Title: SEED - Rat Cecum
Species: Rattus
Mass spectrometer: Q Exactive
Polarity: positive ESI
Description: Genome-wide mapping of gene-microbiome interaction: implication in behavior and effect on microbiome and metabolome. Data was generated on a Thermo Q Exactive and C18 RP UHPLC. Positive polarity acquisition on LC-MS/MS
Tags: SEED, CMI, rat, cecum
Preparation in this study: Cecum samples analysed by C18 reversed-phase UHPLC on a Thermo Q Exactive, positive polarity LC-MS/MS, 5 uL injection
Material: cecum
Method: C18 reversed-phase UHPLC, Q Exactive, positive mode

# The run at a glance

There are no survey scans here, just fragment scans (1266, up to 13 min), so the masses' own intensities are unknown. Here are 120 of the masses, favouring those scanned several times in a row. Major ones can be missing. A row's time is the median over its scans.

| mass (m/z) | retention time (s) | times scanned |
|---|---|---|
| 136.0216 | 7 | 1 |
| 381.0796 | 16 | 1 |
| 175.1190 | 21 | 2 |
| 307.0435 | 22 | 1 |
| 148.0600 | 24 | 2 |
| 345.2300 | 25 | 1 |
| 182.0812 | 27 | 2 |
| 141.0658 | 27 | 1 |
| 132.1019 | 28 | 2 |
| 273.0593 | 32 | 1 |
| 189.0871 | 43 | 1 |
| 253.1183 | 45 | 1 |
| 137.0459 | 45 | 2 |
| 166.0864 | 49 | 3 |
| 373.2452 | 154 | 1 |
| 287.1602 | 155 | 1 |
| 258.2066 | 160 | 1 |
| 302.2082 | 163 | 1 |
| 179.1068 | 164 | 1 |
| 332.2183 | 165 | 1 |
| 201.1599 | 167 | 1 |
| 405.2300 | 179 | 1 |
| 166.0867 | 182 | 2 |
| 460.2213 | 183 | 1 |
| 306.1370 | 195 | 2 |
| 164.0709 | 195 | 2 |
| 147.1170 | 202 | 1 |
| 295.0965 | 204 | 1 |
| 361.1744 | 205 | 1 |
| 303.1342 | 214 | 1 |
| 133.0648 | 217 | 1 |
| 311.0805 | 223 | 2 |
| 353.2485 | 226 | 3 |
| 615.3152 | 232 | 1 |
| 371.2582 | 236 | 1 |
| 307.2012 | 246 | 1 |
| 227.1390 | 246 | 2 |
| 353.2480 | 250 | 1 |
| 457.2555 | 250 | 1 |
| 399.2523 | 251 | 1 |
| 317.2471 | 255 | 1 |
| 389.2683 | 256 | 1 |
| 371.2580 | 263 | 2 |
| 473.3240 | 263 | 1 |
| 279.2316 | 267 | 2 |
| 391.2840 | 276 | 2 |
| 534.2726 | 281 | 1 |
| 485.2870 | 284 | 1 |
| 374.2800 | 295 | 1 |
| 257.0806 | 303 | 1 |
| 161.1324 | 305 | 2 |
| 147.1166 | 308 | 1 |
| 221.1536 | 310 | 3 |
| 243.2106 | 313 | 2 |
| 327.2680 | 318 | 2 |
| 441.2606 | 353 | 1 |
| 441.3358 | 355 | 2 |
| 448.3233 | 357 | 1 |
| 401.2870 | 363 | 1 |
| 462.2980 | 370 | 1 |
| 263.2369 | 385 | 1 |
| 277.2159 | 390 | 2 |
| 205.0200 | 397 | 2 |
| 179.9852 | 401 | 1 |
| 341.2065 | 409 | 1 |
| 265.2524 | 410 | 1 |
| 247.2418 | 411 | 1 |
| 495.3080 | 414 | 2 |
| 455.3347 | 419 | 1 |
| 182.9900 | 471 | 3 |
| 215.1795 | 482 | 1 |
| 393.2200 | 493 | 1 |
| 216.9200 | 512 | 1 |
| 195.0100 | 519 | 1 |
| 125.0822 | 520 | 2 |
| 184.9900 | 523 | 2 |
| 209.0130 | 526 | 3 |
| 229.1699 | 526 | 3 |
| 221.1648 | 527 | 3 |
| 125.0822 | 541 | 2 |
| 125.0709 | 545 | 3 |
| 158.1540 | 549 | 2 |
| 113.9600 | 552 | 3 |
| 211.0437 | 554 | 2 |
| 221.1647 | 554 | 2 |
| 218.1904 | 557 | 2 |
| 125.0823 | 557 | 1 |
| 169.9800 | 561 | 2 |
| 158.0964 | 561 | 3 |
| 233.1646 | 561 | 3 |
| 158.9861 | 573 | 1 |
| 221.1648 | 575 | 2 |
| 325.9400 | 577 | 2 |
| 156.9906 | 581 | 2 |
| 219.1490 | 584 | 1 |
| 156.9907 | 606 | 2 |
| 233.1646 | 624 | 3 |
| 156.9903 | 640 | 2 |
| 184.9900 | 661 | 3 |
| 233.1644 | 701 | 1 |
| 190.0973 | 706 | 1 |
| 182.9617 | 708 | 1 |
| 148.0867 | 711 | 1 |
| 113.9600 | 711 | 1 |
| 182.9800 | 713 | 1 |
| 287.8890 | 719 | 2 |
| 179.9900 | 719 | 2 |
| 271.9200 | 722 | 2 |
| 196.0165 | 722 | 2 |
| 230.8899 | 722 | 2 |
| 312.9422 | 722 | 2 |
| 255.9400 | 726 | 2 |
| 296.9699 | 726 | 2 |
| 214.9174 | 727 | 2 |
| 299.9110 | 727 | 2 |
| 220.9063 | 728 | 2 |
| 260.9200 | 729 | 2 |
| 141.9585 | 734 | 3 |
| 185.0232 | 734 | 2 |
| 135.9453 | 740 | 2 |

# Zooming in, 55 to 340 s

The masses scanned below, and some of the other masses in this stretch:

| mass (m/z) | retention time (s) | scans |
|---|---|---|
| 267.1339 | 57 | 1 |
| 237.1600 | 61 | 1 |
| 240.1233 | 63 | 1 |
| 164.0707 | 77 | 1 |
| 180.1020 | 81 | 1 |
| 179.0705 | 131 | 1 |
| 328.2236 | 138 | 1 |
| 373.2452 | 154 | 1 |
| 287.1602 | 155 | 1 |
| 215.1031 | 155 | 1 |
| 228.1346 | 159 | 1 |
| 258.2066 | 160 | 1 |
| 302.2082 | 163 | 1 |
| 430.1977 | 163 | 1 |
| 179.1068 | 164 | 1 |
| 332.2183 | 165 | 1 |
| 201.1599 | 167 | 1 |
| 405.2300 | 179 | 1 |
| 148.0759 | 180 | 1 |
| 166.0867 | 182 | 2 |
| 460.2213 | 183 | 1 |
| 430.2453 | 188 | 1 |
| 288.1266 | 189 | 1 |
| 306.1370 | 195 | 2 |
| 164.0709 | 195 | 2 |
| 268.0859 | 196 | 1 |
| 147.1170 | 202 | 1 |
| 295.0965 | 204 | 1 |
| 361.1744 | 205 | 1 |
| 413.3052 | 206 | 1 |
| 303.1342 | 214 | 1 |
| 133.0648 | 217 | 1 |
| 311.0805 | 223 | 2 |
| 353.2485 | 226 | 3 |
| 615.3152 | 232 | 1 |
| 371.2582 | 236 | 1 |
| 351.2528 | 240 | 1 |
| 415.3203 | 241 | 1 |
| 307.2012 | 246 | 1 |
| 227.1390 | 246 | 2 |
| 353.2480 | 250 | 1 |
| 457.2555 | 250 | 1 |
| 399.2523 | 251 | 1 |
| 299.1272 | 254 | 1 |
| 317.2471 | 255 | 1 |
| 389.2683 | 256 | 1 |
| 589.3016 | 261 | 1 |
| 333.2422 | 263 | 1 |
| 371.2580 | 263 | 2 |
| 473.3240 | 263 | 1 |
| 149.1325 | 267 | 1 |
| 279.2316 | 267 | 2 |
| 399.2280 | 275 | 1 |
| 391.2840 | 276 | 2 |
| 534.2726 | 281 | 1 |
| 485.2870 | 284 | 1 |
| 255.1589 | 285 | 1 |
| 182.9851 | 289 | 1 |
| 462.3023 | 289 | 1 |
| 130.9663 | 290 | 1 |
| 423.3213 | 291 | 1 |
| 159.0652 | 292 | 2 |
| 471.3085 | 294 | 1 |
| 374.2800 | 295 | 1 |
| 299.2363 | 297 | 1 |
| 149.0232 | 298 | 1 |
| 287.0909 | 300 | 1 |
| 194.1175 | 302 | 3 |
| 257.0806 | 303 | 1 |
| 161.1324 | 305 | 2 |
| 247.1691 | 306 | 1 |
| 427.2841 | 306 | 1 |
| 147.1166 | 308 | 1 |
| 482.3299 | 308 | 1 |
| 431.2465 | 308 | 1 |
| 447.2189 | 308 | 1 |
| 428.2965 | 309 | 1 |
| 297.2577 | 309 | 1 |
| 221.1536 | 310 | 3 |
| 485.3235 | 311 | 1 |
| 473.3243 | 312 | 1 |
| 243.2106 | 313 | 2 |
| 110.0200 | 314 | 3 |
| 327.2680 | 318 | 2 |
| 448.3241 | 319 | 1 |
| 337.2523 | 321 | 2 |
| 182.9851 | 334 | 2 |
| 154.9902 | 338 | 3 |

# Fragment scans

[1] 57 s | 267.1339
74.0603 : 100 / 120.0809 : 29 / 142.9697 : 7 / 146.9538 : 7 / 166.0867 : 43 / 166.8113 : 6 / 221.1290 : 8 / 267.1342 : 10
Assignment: H-Thr-Phe-OH, CC(O)C(N)C(=O)NC(Cc1ccccc1)C(=O)O or a close isomer (C13H18N2O4, [M+H]+). Class: Carboxylic acids and derivatives.
Peaks:
267.1342 precursor
221.1290 C12H17N2O2+ loss of CH2O2
166.0867 C9H12NO2+ loss of C4H7NO2
120.0809 C8H10N+ loss of C5H9NO4
74.0603 C3H8NO+ loss of C10H11NO3

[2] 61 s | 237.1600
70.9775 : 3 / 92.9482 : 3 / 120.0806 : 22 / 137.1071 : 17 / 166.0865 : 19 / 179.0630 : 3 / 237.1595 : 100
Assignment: Ion formula C13H21N2O2+; adduct and structure open.
Peaks:
237.1595 precursor
166.0865 C9H12NO2+ loss of C4H9N
137.1071 C8H13N2+ loss of C5H8O2
120.0806 C8H10N+ loss of C5H11NO2

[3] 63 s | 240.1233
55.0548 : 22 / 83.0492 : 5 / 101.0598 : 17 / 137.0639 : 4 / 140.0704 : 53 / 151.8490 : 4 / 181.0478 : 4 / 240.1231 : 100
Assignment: Ion formula C12H18NO4+; adduct and structure open.
Ranked candidates for C12H17NO4 [M+H]+:
0.17 CCc1c(O)c(=O)ccn1CCCCC(=O)O (in silico)
0.83 other
Peaks:
240.1231 precursor
140.0704 C7H10NO2+ loss of C5H8O2
101.0598 C5H9O2+ loss of C7H9NO2
83.0492 C5H7O+ loss of C7H11NO3
55.0548 C4H7+ loss of C8H11NO4

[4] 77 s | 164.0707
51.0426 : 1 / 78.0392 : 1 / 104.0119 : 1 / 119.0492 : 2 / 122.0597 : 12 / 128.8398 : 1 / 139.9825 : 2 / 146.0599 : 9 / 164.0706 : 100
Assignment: Likely formula C9H9NO2 ([M+H]+, ion C9H10NO2+).
Peaks:
164.0706 precursor
146.0599 C9H8NO+ loss of H2O
122.0597 C7H8NO+ loss of C2H2O
119.0492 C8H7O+ loss of CH3NO

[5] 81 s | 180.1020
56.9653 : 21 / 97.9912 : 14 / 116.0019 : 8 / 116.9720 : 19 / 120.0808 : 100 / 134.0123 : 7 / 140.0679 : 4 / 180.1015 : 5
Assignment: Ion formula C10H14NO2+; adduct and structure open.
Peaks:
180.1015 precursor
120.0808 C8H10N+ loss of C2H4O2

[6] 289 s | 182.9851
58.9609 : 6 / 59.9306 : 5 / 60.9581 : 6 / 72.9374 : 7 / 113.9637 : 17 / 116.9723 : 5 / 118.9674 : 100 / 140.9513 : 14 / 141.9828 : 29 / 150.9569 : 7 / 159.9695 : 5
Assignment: Reads as inorganic or metal-containing ion.

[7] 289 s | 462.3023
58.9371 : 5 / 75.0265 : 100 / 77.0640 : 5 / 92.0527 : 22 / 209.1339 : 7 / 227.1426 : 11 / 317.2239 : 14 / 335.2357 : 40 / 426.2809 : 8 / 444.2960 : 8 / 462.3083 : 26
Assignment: [M+H-H2O]+ of C27H45NO4S; best candidate, uncertain: CSCCNC(=O)CCC(C)C1CCC2C3C(=O)CC4CC(O)CCC4(C)C3CC(O)C12C.
Ranked candidates for C27H45NO4S [M+H-H2O]+:
0.58 CSCCNC(=O)CCC(C)C1CCC2C3C(=O)CC4CC(O)CCC4(C)C3CC(O)C12C
0.42 other
Peaks:
462.3083 precursor
426.2809 C27H40NOS+ loss of 2 H2O
335.2357 C24H31O+
227.1426 C16H19O+
92.0527 C3H10NS+
75.0265 C3H7S+

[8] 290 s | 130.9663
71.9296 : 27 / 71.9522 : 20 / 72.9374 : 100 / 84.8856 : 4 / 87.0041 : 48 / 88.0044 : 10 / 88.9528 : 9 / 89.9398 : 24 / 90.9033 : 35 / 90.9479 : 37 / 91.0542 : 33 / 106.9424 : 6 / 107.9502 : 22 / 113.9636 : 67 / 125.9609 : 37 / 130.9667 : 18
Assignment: Reads as inorganic or metal-containing ion.

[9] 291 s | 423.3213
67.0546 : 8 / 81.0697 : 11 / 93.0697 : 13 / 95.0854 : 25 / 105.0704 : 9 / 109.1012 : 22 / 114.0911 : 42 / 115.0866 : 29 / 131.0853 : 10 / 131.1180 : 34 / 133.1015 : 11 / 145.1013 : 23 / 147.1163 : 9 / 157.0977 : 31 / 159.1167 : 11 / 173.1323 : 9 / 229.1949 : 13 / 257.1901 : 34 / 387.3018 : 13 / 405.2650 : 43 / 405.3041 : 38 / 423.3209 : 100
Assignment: Tentative composition C24H43N2O4+. This scan alone may not settle the call.
Peaks:
423.3209 precursor
387.3018 C24H39N2O2+ loss of 2 H2O
229.1949 C17H25+ loss of C7H18N2O4
173.1323 C13H17+
159.1167 C12H15+
157.0977 C7H13N2O2+
147.1163 C11H15+
145.1013 C11H13+
133.1015 C10H13+
131.1180 C6H15N2O+
131.0853 C10H11+
115.0866 C5H11N2O+
114.0911 C6H12NO+
109.1012 C8H13+
105.0704 C8H9+
95.0854 C7H11+
93.0697 C7H9+
81.0697 C6H9+
67.0546 C5H7+

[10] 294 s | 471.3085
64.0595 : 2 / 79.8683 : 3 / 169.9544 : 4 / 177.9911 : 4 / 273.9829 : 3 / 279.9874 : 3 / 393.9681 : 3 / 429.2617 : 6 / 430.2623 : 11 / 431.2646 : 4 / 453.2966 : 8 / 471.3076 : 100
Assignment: Tentative composition C27H44NaO5+. This scan alone may not settle the call.

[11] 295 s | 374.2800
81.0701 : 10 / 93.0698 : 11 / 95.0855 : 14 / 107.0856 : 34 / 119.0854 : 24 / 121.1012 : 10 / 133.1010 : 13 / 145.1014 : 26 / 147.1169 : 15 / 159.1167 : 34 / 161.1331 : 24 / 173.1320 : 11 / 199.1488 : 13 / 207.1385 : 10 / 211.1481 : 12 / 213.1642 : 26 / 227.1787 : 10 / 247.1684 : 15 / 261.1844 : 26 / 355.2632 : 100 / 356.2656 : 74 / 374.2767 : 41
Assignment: By mass alone: 173.1320 C13H17+, 161.1331 C12H17+, 159.1167 C12H15+, 147.1169 C11H15+, 145.1014 C11H13+, 133.1010 C10H13+, 121.1012 C9H13+, 119.0854 C9H11+, 107.0856 C8H11+, 95.0855 C7H11+, 93.0698 C7H9+, 81.0701 C6H9+.

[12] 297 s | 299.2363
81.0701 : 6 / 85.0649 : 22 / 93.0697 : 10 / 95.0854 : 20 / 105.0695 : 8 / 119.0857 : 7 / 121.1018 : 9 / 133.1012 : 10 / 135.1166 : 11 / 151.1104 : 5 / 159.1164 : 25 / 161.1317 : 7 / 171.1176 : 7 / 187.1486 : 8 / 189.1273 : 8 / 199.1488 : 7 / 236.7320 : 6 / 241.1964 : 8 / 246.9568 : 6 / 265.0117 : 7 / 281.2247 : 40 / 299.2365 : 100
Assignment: Ion formula C21H31O+; adduct and structure open. Class: Steroids and steroid derivatives.
Ranked candidates:
0.46 5beta-pregnan-3,20-dione, CC(=O)C1CCC2C3CCC4CC(=O)CCC4(C)C3CCC12C as [M+H-H2O]+
0.11 CC(=O)C1CCC2C3C=CC4=CCCCC4(C)C3CCC12C as [M+H]+
0.43 other
Peaks:
299.2365 precursor
199.1488 C15H19+ loss of C6H12O
189.1273 C13H17O+ loss of C8H14
187.1486 C14H19+ loss of C7H12O
171.1176 C13H15+ loss of C8H16O
161.1317 C12H17+ loss of C9H14O
159.1164 C12H15+ loss of C9H16O
135.1166 C10H15+ loss of C11H16O
133.1012 C10H13+ loss of C11H18O
121.1018 C9H13+ loss of C12H18O
119.0857 C9H11+ loss of C12H20O
105.0695 C8H9+ loss of C13H22O
95.0854 C7H11+
93.0697 C7H9+
85.0649 C5H9O+
81.0701 C6H9+

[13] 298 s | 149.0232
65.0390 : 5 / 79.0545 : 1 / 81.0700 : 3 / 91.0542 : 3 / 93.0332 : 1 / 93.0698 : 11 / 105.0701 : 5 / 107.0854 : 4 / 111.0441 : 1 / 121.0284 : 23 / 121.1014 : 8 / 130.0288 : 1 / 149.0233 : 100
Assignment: Ion formula C8H5O3+; adduct and structure open.

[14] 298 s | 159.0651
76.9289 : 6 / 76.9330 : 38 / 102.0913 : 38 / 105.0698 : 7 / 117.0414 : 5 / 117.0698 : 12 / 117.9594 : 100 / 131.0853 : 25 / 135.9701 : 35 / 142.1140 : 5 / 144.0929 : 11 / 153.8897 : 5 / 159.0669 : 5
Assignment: Reads as inorganic or metal-containing ion.

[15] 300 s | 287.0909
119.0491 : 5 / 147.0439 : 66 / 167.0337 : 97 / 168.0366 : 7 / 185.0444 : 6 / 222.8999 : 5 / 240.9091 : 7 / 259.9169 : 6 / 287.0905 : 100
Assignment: Likely Sakuranetin, COc1cc(O)c2c(c1)OC(c1ccc(O)cc1)CC2=O (C16H14O5, [M+H]+). Class: Flavonoids.
Ranked candidates for C16H14O5 [M+H]+:
0.74 Sakuranetin, COc1cc(O)c2c(c1)OC(c1ccc(O)cc1)CC2=O
0.26 other
Peaks:
287.0905 precursor
185.0444 C8H9O5+ loss of C8H6
167.0337 C8H7O4+ loss of C8H8O
147.0439 C9H7O2+ loss of C7H8O3
119.0491 C8H7O+ loss of C8H8O4

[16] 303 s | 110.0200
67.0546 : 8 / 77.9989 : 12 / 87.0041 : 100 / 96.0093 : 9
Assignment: Reads as inorganic or metal-containing ion. This scan alone may not settle the call.

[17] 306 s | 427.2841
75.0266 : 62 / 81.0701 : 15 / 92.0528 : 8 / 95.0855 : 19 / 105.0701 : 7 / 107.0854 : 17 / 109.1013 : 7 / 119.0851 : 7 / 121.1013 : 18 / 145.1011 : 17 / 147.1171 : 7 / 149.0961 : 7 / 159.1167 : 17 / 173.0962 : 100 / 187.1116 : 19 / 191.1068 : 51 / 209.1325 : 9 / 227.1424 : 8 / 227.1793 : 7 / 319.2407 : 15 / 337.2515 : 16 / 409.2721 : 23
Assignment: Tentative composition C27H39O4+.
Peaks:
409.2721 C27H37O3+ loss of H2O
337.2515 C24H33O+ loss of C3H6O3
227.1793 C17H23+
227.1424 C16H19O+
209.1325 C16H17+
191.1068 C12H15O2+
187.1116 C13H15O+
173.0962 C12H13O+
159.1167 C12H15+
149.0961 C10H13O+
147.1171 C11H15+
145.1011 C11H13+
121.1013 C9H13+
119.0851 C9H11+
109.1013 C8H13+
107.0854 C8H11+
105.0701 C8H9+
95.0855 C7H11+
81.0701 C6H9+

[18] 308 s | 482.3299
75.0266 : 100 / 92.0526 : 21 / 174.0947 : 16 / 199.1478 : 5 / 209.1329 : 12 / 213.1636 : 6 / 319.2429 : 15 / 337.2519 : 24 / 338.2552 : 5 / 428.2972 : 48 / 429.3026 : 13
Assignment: [M+H]+ of C27H47NO4S; best candidate, uncertain: CSCCNC(=O)CCC(C)C1CCC2C3C(O)CC4CC(O)CCC4(C)C3CC(O)C12C. Class: Steroids and steroid derivatives.
Ranked candidates for C27H47NO4S [M+H]+:
0.52 CSCCNC(=O)CCC(C)C1CCC2C3C(O)CC4CC(O)CCC4(C)C3CC(O)C12C
0.23 CSCCNC(=O)CCC(C)C1CCC2C3C(O)C(O)C4CC(O)CCC4(C)C3CCC12C
0.25 other
Peaks:
428.2972 C27H42NOS+ loss of 3 H2O
337.2519 C24H33O+
319.2429 C24H31+
213.1636 C16H21+
209.1329 C16H17+
199.1478 C15H19+
174.0947 C8H16NOS+
92.0526 C3H10NS+
75.0266 C3H7S+

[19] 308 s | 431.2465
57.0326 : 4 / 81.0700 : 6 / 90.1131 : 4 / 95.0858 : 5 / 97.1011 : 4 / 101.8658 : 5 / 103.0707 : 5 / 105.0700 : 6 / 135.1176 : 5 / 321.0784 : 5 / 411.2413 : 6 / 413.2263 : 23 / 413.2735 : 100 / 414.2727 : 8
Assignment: By mass alone: 105.0700 C8H9+, 81.0700 C6H9+.

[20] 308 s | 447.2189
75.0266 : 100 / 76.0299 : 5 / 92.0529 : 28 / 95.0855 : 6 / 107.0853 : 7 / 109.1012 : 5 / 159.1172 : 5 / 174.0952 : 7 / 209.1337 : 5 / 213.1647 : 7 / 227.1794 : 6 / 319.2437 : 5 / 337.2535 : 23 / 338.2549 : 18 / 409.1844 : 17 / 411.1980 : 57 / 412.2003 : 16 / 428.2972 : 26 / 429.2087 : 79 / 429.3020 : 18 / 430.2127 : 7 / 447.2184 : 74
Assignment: Mass differences fit H2O to 429.2087, 2 H2O to 411.1980. By mass alone: 109.1012 C8H13+, 107.0853 C8H11+, 95.0855 C7H11+. Candidate ion formulas, none certain: C25H35O5S+ 0.18.

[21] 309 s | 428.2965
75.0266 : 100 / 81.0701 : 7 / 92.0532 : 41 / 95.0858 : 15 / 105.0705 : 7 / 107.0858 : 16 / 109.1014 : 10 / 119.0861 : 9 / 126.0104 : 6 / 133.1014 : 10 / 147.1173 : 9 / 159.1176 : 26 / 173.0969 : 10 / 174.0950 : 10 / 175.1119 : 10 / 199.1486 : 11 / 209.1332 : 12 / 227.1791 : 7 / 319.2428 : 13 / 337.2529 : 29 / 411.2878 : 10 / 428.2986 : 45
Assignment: Tentative composition C27H42NOS+.
Ranked candidates for C27H45NO3S [M+H-2H2O]+:
0.19 CSCCNC(=O)CCC(C)C1CCC2C3C=CC4CC(O)CCC4(C)C3CC(O)C12C (in silico)
0.81 other
Peaks:
428.2986 precursor
337.2529 C24H33O+ loss of C3H9NS
319.2428 C24H31+
227.1791 C17H23+
209.1332 C16H17+
199.1486 C15H19+
175.1119 C12H15O+
174.0950 C8H16NOS+
173.0969 C12H13O+
159.1176 C12H15+
147.1173 C11H15+
133.1014 C10H13+
119.0861 C9H11+
109.1014 C8H13+
107.0858 C8H11+
105.0705 C8H9+
95.0858 C7H11+
92.0532 C3H10NS+
81.0701 C6H9+
75.0266 C3H7S+

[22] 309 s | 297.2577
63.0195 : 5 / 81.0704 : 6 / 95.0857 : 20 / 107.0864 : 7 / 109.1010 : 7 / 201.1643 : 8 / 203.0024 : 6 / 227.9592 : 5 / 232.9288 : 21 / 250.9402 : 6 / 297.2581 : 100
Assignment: Tentative composition C22H33+. This scan alone may not settle the call.
Ranked candidates for C22H36O2 [M+H-2H2O]+:
0.14 Ganaxolone, CC(=O)C1CCC2C3CCC4CC(C)(O)CCC4(C)C3CCC12C
0.86 other
Peaks:
297.2581 precursor
201.1643 C15H21+ loss of C7H12
109.1010 C8H13+ loss of C14H20
107.0864 C8H11+ loss of C14H22
95.0857 C7H11+
81.0704 C6H9+

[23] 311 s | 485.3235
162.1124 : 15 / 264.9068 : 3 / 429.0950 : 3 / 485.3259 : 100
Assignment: Tentative composition C28H46NaO5+. This ion alone may not settle the call.

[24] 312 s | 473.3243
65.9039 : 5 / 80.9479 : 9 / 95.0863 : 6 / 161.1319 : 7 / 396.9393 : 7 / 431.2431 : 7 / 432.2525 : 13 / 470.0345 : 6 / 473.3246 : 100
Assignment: Tentative composition C29H45O5+. This scan alone may not settle the call.

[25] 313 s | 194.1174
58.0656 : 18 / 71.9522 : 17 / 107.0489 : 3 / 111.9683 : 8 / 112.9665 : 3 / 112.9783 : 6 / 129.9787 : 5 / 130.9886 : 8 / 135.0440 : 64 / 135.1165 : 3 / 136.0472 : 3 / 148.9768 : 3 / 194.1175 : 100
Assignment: Likely formula C11H16NO2 ([M]+, ion C11H16NO2+).
Ranked candidates for C11H16NO2 [M]+:
0.48 (4-carboxyphenyl)methyl-trimethylazanium, C[N+](C)(C)Cc1ccc(C(=O)O)cc1
0.03 (3-carboxyphenyl)methyl-trimethylazanium, C[N+](C)(C)Cc1cccc(C(=O)O)c1
0.49 other
Peaks:
194.1175 precursor
135.1165 C10H15+ loss of CHNO2
135.0440 C8H7O2+ loss of C3H9N
107.0489 C7H7O+ loss of C4H9NO
58.0656 C3H8N+ loss of C8H8O2

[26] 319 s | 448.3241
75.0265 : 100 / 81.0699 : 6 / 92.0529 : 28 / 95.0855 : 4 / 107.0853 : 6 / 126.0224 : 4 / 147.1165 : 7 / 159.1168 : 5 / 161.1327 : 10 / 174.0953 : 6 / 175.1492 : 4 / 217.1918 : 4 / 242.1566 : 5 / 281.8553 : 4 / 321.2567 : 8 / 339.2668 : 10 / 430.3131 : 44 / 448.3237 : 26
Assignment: Tentative composition C27H46NO2S+.
Peaks:
448.3237 precursor
430.3131 C27H44NOS+ loss of H2O
321.2567 C24H33+
242.1566 C13H24NOS+
174.0953 C8H16NOS+
161.1327 C12H17+
159.1168 C12H15+
147.1165 C11H15+
107.0853 C8H11+
95.0855 C7H11+
92.0529 C3H10NS+
81.0699 C6H9+
75.0265 C3H7S+

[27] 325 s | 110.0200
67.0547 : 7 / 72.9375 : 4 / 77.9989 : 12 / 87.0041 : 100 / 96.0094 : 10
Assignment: Reads as inorganic or metal-containing ion. This scan alone may not settle the call.

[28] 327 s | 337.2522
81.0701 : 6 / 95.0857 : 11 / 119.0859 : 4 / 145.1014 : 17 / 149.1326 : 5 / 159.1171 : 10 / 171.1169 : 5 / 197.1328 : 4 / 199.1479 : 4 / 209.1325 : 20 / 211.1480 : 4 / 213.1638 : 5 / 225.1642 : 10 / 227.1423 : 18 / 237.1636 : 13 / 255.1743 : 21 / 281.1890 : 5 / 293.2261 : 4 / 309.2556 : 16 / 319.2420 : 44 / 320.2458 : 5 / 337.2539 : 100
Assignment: Tentative composition C24H33O+. This scan alone may not settle the call.
Peaks:
337.2539 precursor
319.2420 C24H31+ loss of H2O
293.2261 C22H29+ loss of C2H4O
281.1890 C20H25O+ loss of C4H8
255.1743 C18H23O+ loss of C6H10
237.1636 C18H21+ loss of C6H12O
227.1423 C16H19O+ loss of C8H14
225.1642 C17H21+ loss of C7H12O
213.1638 C16H21+ loss of C8H12O
211.1480 C16H19+ loss of C8H14O
209.1325 C16H17+ loss of C8H16O
199.1479 C15H19+ loss of C9H14O
197.1328 C15H17+ loss of C9H16O
171.1169 C13H15+ loss of C11H18O
159.1171 C12H15+ loss of C12H18O
149.1326 C11H17+ loss of C13H16O
145.1014 C11H13+ loss of C13H20O
119.0859 C9H11+
95.0857 C7H11+
81.0701 C6H9+

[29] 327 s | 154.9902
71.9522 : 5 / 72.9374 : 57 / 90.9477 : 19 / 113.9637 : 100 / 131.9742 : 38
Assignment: Reads as inorganic or metal-containing ion.

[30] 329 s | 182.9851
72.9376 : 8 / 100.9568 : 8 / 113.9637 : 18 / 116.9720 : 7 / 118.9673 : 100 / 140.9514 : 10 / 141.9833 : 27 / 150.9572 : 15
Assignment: Reads as inorganic or metal-containing ion.

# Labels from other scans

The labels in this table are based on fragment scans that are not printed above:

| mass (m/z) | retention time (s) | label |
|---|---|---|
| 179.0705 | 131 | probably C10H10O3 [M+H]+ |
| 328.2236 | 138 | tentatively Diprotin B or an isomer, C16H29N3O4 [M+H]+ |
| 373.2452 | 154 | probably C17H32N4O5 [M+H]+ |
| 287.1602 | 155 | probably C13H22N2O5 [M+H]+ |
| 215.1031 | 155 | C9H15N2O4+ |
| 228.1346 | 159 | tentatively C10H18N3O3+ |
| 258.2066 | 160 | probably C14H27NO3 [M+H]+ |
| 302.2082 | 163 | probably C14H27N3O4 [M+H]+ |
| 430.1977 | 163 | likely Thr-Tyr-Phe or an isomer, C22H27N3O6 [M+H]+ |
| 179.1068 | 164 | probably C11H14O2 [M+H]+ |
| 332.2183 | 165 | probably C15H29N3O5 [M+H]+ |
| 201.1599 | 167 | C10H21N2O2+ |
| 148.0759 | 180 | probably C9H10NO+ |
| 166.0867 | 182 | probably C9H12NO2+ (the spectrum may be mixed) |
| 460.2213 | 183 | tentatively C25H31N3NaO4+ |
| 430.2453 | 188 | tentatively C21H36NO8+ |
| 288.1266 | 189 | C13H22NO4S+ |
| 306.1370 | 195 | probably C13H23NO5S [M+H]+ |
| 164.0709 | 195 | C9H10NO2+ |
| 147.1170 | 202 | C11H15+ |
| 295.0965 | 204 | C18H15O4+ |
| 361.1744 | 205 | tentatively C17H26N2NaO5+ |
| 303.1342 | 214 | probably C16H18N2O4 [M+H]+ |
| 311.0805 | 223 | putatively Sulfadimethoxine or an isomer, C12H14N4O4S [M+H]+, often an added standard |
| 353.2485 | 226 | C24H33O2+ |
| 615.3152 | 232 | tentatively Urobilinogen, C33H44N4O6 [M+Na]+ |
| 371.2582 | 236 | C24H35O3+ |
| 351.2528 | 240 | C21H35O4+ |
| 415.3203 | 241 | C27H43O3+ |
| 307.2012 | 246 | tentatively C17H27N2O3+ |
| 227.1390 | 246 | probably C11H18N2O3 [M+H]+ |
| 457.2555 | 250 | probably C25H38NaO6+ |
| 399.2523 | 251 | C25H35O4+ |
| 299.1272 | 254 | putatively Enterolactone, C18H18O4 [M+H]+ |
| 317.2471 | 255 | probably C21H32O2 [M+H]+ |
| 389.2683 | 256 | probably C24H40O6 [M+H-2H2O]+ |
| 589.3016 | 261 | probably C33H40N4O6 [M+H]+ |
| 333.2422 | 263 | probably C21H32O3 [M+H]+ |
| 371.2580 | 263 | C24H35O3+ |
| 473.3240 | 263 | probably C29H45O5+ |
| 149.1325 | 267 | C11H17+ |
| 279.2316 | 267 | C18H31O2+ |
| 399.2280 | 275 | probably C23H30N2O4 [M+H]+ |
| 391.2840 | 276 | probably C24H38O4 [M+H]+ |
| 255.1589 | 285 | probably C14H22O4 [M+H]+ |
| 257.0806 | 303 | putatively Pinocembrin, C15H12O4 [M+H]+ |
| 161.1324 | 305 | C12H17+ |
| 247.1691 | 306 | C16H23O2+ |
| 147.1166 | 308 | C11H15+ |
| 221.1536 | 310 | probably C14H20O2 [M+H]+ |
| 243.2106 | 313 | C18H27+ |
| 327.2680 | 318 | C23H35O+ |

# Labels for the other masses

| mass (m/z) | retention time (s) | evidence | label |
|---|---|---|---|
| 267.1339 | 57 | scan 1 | H-Thr-Phe-OH or an isomer, C13H18N2O4 [M+H]+ |
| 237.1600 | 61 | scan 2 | C13H21N2O2+ |
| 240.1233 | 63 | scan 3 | C12H18NO4+ |
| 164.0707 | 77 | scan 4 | probably C9H9NO2 [M+H]+ |
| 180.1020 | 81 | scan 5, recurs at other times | C10H14NO2+ (perhaps background, or a peak's tail) |
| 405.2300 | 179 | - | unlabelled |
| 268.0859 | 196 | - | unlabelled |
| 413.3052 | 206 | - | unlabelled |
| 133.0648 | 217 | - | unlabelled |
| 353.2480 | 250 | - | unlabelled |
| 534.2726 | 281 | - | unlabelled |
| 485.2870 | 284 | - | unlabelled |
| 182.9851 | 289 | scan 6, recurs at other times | probably an inorganic or metal-containing ion (perhaps background, or a peak's tail) |
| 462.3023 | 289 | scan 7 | tentatively CSCCNC(=O)CCC(C)C1CCC2C3C(=O)CC4CC(O)CCC4(C)C3CC(O)C12C, C27H45NO4S [M+H-H2O]+ |
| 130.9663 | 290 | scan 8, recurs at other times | probably an inorganic or metal-containing ion (perhaps background, or a peak's tail) |
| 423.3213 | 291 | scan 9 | tentatively C24H43N2O4+ |
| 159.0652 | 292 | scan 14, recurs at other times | probably an inorganic or metal-containing ion (perhaps background, or a peak's tail) |
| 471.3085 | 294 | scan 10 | tentatively C27H44NaO5+ |
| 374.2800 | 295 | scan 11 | unlabelled |
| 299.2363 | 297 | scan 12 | C21H31O+ |
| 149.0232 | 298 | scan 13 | probably C8H5O3+ |
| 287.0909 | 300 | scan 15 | likely Sakuranetin, C16H14O5 [M+H]+ |
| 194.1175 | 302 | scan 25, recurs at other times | probably C11H16NO2 [M]+ (perhaps background, or a peak's tail) |
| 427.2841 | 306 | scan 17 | tentatively C27H39O4+ |
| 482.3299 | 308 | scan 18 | tentatively CSCCNC(=O)CCC(C)C1CCC2C3C(O)CC4CC(O)CCC4(C)C3CC(O)C12C, C27H47NO4S [M+H]+ |
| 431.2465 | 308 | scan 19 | unlabelled |
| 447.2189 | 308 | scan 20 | unlabelled |
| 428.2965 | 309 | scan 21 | tentatively C27H42NOS+ |
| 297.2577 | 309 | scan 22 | tentatively C22H33+ |
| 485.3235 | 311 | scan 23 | tentatively C28H46NaO5+ |
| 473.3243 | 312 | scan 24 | tentatively C29H45O5+ |
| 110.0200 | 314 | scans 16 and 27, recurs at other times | probably an inorganic or metal-containing ion (perhaps background, or a peak's tail) |
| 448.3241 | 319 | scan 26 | tentatively C27H46NO2S+ |
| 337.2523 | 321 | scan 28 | tentatively C24H33O+ |
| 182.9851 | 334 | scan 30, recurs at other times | probably an inorganic or metal-containing ion (perhaps background, or a peak's tail) |
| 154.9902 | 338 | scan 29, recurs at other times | probably an inorganic or metal-containing ion (perhaps background, or a peak's tail) |